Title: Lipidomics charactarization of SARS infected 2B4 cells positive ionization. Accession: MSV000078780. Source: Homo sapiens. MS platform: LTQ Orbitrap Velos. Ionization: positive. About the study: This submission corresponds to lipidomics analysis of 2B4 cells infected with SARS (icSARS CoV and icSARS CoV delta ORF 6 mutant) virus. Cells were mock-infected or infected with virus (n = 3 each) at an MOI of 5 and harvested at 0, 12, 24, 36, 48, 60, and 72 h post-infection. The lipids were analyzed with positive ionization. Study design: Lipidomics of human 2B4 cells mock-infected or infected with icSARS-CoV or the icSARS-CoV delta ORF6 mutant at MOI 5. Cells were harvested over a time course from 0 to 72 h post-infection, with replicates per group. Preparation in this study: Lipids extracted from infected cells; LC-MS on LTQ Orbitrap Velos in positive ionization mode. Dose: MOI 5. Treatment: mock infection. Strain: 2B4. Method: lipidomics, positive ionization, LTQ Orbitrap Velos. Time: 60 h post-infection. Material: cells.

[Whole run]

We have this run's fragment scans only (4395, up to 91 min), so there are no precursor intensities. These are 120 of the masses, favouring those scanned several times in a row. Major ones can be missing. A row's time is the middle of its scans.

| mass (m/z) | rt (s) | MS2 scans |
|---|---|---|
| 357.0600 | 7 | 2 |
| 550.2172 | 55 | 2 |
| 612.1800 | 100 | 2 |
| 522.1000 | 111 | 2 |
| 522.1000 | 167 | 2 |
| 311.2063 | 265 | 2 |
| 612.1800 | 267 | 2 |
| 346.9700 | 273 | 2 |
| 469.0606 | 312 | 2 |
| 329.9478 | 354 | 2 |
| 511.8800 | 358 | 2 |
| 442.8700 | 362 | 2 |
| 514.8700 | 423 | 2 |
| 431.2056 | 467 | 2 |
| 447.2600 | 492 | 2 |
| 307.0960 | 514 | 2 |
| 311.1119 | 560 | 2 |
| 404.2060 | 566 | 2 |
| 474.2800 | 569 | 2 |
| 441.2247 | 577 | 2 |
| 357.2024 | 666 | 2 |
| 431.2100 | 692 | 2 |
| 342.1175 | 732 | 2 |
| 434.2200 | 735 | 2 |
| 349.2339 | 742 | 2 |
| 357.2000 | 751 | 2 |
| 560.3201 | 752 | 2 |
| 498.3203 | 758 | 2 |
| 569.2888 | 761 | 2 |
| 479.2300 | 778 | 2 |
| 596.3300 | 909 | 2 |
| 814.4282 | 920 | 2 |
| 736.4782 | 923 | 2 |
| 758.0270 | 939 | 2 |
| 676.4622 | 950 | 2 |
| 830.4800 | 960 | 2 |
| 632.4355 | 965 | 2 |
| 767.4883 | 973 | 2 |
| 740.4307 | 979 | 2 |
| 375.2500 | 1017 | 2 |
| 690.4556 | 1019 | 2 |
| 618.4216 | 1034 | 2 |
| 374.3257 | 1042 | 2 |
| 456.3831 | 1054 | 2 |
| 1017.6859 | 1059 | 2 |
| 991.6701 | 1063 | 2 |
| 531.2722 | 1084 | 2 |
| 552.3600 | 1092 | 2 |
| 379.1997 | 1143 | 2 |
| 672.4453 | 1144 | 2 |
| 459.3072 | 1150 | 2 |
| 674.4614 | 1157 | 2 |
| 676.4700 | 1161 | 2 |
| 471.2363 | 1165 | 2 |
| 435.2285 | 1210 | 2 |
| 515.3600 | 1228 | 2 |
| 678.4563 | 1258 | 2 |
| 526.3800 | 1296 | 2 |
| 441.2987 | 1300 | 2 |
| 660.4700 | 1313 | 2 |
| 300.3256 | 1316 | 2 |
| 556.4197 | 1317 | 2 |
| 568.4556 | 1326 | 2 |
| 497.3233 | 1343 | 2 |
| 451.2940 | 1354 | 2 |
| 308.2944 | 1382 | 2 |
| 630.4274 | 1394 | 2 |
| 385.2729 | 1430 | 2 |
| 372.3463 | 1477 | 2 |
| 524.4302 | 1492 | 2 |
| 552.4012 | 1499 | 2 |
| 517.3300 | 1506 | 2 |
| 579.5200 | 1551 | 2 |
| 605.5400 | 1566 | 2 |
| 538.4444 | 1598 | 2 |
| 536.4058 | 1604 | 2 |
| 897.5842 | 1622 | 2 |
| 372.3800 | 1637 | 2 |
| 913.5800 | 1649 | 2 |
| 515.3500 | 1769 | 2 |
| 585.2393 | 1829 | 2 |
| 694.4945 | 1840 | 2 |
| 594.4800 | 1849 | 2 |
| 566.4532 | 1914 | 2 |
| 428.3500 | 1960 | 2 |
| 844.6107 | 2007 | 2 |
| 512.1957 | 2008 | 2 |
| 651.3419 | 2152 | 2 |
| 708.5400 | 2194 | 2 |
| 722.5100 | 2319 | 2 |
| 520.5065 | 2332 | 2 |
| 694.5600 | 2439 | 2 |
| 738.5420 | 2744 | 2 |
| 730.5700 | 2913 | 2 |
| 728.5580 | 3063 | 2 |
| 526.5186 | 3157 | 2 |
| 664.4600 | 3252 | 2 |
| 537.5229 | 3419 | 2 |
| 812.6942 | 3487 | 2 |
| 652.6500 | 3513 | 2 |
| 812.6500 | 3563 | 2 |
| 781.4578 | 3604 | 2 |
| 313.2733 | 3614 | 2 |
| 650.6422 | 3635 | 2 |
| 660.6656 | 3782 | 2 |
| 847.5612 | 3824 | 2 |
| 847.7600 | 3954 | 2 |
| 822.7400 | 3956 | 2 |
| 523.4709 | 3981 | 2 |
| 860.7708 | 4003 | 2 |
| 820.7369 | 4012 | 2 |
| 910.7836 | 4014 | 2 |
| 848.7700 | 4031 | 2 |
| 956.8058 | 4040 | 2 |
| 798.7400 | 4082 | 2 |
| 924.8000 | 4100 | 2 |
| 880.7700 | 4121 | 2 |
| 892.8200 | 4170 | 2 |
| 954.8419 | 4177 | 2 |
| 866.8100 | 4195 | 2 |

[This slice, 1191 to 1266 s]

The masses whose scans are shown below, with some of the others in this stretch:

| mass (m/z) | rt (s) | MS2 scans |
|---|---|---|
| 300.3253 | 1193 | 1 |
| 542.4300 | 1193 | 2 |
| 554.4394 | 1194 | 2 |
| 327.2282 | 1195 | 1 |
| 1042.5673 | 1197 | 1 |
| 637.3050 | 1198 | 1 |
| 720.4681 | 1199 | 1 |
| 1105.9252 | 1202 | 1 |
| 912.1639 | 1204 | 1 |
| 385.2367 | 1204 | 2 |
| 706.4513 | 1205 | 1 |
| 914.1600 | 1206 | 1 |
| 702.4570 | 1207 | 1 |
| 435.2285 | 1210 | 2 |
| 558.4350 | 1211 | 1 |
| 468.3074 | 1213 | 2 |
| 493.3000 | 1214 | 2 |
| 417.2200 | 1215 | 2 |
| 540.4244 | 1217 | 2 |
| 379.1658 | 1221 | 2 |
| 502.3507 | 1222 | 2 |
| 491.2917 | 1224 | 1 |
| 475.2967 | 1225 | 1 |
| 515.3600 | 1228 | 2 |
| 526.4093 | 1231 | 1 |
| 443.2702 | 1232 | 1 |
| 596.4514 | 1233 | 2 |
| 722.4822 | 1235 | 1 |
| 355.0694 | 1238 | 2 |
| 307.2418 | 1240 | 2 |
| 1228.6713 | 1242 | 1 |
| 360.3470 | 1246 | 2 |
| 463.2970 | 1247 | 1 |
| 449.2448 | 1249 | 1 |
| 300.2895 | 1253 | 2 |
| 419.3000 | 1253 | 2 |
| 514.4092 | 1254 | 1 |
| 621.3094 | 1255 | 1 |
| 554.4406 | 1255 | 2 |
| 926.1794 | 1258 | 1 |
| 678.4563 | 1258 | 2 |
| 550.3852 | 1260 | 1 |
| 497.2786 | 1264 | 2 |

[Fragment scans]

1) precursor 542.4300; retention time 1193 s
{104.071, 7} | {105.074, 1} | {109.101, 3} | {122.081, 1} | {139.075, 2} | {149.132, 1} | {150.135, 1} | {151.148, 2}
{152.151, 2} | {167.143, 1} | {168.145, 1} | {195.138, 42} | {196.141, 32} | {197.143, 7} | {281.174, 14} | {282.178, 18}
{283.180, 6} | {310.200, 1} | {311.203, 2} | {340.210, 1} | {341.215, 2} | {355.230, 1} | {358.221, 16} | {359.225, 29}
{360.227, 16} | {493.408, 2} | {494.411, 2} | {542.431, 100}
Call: Fragments with one fitting formula: 151.148 C11H19+, 109.101 C8H13+, 104.071 C4H10NO2+. No confident formula. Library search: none.

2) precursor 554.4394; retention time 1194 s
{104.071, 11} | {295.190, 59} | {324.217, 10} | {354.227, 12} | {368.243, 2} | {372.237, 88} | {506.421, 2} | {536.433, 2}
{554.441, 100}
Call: Best ion formula, uncertain: C32H60NO6+. This scan alone may not settle the call.
Peak assignments: 104.071 C4H10NO2+; 295.190 C17H27O4+; 324.217 C18H30NO4+; 354.227 C19H32NO5+; 372.237 C19H34NO6+; 554.441 C32H60NO6+ precursor

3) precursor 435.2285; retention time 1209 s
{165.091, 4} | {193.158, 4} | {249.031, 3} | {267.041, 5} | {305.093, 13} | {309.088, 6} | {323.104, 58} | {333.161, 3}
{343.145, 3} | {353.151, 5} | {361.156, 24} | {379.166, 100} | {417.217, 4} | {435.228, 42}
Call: Mass differences fit C4H8 to 379.166. Formula candidates: C24H36O5P+, score 0.45. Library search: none.

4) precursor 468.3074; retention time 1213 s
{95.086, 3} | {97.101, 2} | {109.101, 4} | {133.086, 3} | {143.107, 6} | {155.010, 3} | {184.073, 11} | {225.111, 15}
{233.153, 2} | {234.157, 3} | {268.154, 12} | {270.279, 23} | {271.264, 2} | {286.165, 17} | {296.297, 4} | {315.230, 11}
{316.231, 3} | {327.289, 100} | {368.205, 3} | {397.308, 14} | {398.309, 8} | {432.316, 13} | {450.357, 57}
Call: The ion is C22H47NO7P+. Class: Glycerophospholipids.
Peak assignments: 143.107 C8H15O2+; 184.073 C5H15NO4P+; 225.111 C12H17O4+; 270.279 C17H36NO+; 327.289 C20H39O3+; 397.308 C20H46O5P+

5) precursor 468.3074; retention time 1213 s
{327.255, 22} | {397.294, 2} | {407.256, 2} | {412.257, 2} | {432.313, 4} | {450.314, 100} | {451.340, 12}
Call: The ion is C22H47NO7P+. This scan alone may not settle the call. Much of the strong signal is not assigned to this ion.

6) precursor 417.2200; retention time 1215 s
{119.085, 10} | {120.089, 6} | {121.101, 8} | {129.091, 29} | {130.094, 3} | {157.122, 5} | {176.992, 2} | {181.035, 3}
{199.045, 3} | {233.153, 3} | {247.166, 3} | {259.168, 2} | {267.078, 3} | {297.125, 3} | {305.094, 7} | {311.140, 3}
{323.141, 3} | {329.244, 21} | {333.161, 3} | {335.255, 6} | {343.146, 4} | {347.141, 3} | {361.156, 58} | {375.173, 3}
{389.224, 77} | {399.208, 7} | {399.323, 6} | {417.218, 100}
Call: Fragments with one fitting formula: 157.122 C9H17O2+, 129.091 C7H13O2+, 121.101 C9H13+, 119.085 C9H11+. Formula candidates: C23H33N2O3S+, score 0.42. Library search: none.

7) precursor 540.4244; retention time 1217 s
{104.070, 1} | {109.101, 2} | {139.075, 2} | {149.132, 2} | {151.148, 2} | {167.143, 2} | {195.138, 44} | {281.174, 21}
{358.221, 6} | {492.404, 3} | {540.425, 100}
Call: Best ion formula, uncertain: C31H58NO6+.
Peak assignments: 109.101 C8H13+; 139.075 C8H11O2+; 149.132 C11H17+; 151.148 C11H19+; 195.138 C12H19O2+; 281.174 C16H25O4+; 358.221 C18H32NO6+; 492.404 C30H54NO4+; 540.425 C31H58NO6+ precursor

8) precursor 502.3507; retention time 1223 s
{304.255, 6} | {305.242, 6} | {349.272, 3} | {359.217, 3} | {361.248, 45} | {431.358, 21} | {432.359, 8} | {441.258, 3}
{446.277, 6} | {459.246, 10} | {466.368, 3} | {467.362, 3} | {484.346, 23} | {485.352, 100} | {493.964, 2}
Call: Best ion formula, uncertain: C30H48NO5+.
Peak assignments: 485.352 C30H47NO4+•

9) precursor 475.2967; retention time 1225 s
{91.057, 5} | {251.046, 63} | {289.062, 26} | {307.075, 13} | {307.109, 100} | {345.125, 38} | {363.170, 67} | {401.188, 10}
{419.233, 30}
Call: Ion C28H44O4P+, likely [M+H]+ of C28H43O4P; structure open. Class: Organic phosphoric acids and derivatives.
Possible structures for C28H43O4P [M+H]+ (probability): 0.34 bis(2,4-ditert-butylphenyl) hydrogen phosphate, CC(C)(C)c1ccc(OP(=O)(O)Oc2ccc(C(C)(C)C)cc2C(C)(C)C)c(C(C)(C)C)c1; 0.66 not listed
Peak assignments: 251.046 C12H12O4P+; 307.109 C16H20O4P+; 363.170 C20H28O4P+; 419.233 C24H36O4P+

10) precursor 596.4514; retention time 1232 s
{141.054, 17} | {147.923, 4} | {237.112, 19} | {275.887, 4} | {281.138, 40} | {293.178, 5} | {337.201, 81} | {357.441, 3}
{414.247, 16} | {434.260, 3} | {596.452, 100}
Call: Formula candidates: C34H62NO7+, score 0.78. Assuming C34H62NO7+: fragments: 414.247 C21H36NO7+, 337.201 C19H29O5+, 281.138 C15H21O5+, 237.112 C13H17O4+, 141.054 C7H9O3+. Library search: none.

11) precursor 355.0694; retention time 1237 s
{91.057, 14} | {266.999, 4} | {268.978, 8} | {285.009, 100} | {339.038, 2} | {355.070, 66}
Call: Likely siloxane background ion.

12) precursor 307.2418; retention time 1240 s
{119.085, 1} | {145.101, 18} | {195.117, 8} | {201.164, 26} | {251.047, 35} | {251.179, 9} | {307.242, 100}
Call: Mass differences fit C4H8 to 251.179. Fragments with one fitting formula: 145.101 C11H13+. No confident formula. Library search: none.

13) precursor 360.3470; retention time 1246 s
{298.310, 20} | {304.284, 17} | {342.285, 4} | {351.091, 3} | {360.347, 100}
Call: Best ion formula, uncertain: C21H46NO3+.
Peak assignments: 298.310 C19H40NO+; 304.284 C17H38NO3+; 360.347 C21H46NO3+ precursor

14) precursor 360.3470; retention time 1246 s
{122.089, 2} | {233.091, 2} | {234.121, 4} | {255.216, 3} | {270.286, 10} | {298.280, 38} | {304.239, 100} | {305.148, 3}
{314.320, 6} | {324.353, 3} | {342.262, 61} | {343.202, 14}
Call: Best ion formula, uncertain: C21H46NO3+. This scan alone may not settle the call. Much of the strong signal is not assigned to this ion.

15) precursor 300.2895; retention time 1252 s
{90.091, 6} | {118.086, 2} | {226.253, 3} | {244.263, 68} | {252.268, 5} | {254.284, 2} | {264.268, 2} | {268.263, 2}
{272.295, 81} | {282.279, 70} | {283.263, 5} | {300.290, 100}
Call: Ion C18H38NO2+, likely [M+H]+ of C18H37NO2; structure open.
Peak assignments: 90.091 C4H12NO+; 244.263 C15H34NO+; 252.268 C17H34N+; 272.295 C17H38NO+; 282.279 C18H36NO+; 283.263 C18H35O2+; 300.290 C18H38NO2+ precursor

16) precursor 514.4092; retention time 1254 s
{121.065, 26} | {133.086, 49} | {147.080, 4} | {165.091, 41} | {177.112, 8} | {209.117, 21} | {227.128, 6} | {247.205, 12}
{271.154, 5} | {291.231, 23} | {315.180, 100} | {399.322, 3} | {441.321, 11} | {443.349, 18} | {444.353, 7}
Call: Ion C29H56NO6+, likely [M+NH4]+ of C29H52O6; structure open.
Peak assignments: 121.065 C8H9O+; 165.091 C10H13O2+; 209.117 C12H17O3+; 227.128 C12H19O4+; 247.205 C17H27O+; 271.154 C14H23O5+; 315.180 C16H27O6+; 441.321 C25H45O6+

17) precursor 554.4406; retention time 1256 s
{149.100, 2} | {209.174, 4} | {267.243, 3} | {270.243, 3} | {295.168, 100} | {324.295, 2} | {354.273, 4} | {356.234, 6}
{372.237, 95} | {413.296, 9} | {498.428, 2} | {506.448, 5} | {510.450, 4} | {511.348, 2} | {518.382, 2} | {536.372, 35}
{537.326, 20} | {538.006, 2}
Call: The ion is C32H60NO6+. This scan alone may not settle the call.
Peak assignments: 295.168 C20H23O2+; 372.237 C19H34NO6+; 510.450 C31H60NO4+

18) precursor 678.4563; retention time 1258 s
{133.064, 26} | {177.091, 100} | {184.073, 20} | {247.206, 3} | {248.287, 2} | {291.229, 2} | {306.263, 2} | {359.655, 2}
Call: Best ion formula, uncertain: C38H64NO9+.
Peak assignments: 133.064 C9H9O+; 177.091 C11H13O2+

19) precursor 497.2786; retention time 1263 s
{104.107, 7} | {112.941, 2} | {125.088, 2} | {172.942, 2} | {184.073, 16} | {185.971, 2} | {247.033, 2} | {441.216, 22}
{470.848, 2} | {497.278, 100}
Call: Mass differences fit C4H8 to 441.216. Fragments with one fitting formula: 104.107 C5H14NO+. Possible markers: 104.107 (choline). No confident formula. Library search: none.

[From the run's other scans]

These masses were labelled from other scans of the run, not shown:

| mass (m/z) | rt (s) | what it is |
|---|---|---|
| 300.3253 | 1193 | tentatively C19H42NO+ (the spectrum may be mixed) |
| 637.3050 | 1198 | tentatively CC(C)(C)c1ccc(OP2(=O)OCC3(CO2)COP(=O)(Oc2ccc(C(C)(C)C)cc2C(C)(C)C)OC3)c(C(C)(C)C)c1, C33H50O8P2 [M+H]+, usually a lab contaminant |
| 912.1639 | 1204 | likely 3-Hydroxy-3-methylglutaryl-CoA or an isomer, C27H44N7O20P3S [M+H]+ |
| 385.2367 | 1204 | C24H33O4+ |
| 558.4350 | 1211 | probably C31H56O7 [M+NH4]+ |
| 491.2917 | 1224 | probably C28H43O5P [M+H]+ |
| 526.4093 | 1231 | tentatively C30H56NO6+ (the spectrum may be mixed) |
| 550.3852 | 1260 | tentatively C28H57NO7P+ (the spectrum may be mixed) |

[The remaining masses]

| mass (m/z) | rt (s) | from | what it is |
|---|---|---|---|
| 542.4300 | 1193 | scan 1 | unknown |
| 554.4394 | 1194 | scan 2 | tentatively C32H60NO6+ |
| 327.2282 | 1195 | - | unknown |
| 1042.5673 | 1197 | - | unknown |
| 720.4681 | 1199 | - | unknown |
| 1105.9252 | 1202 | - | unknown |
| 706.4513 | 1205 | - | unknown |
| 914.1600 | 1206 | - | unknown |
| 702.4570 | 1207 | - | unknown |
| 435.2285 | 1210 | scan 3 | unknown |
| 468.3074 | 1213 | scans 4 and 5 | C22H47NO7P+ |
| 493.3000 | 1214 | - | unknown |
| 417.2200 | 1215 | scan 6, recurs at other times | unknown (perhaps background, or a peak's tail) |
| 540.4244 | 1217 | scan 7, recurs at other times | tentatively C31H58NO6+ (perhaps background, or a peak's tail) |
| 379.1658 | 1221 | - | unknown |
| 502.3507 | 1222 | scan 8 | tentatively C30H48NO5+ |
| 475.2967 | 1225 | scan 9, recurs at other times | probably C28H43O4P [M+H]+ (perhaps background, or a peak's tail) |
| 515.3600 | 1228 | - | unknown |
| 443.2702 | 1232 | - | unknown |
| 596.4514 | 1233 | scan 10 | unknown |
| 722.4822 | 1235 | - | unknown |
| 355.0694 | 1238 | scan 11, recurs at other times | probably a siloxane background ion (perhaps background, or a peak's tail) |
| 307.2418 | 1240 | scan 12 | unknown |
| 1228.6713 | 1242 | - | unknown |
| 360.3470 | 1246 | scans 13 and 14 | tentatively C21H46NO3+ |
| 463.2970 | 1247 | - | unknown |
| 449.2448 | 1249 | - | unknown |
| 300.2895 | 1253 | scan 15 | probably C18H37NO2 [M+H]+ |
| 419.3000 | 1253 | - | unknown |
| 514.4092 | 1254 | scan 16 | probably C29H52O6 [M+NH4]+ |
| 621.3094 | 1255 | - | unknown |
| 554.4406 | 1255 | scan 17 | probably C32H60NO6+ |
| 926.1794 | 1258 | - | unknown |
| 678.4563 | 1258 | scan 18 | tentatively C38H64NO9+ |
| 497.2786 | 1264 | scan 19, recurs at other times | unknown (perhaps background, or a peak's tail) |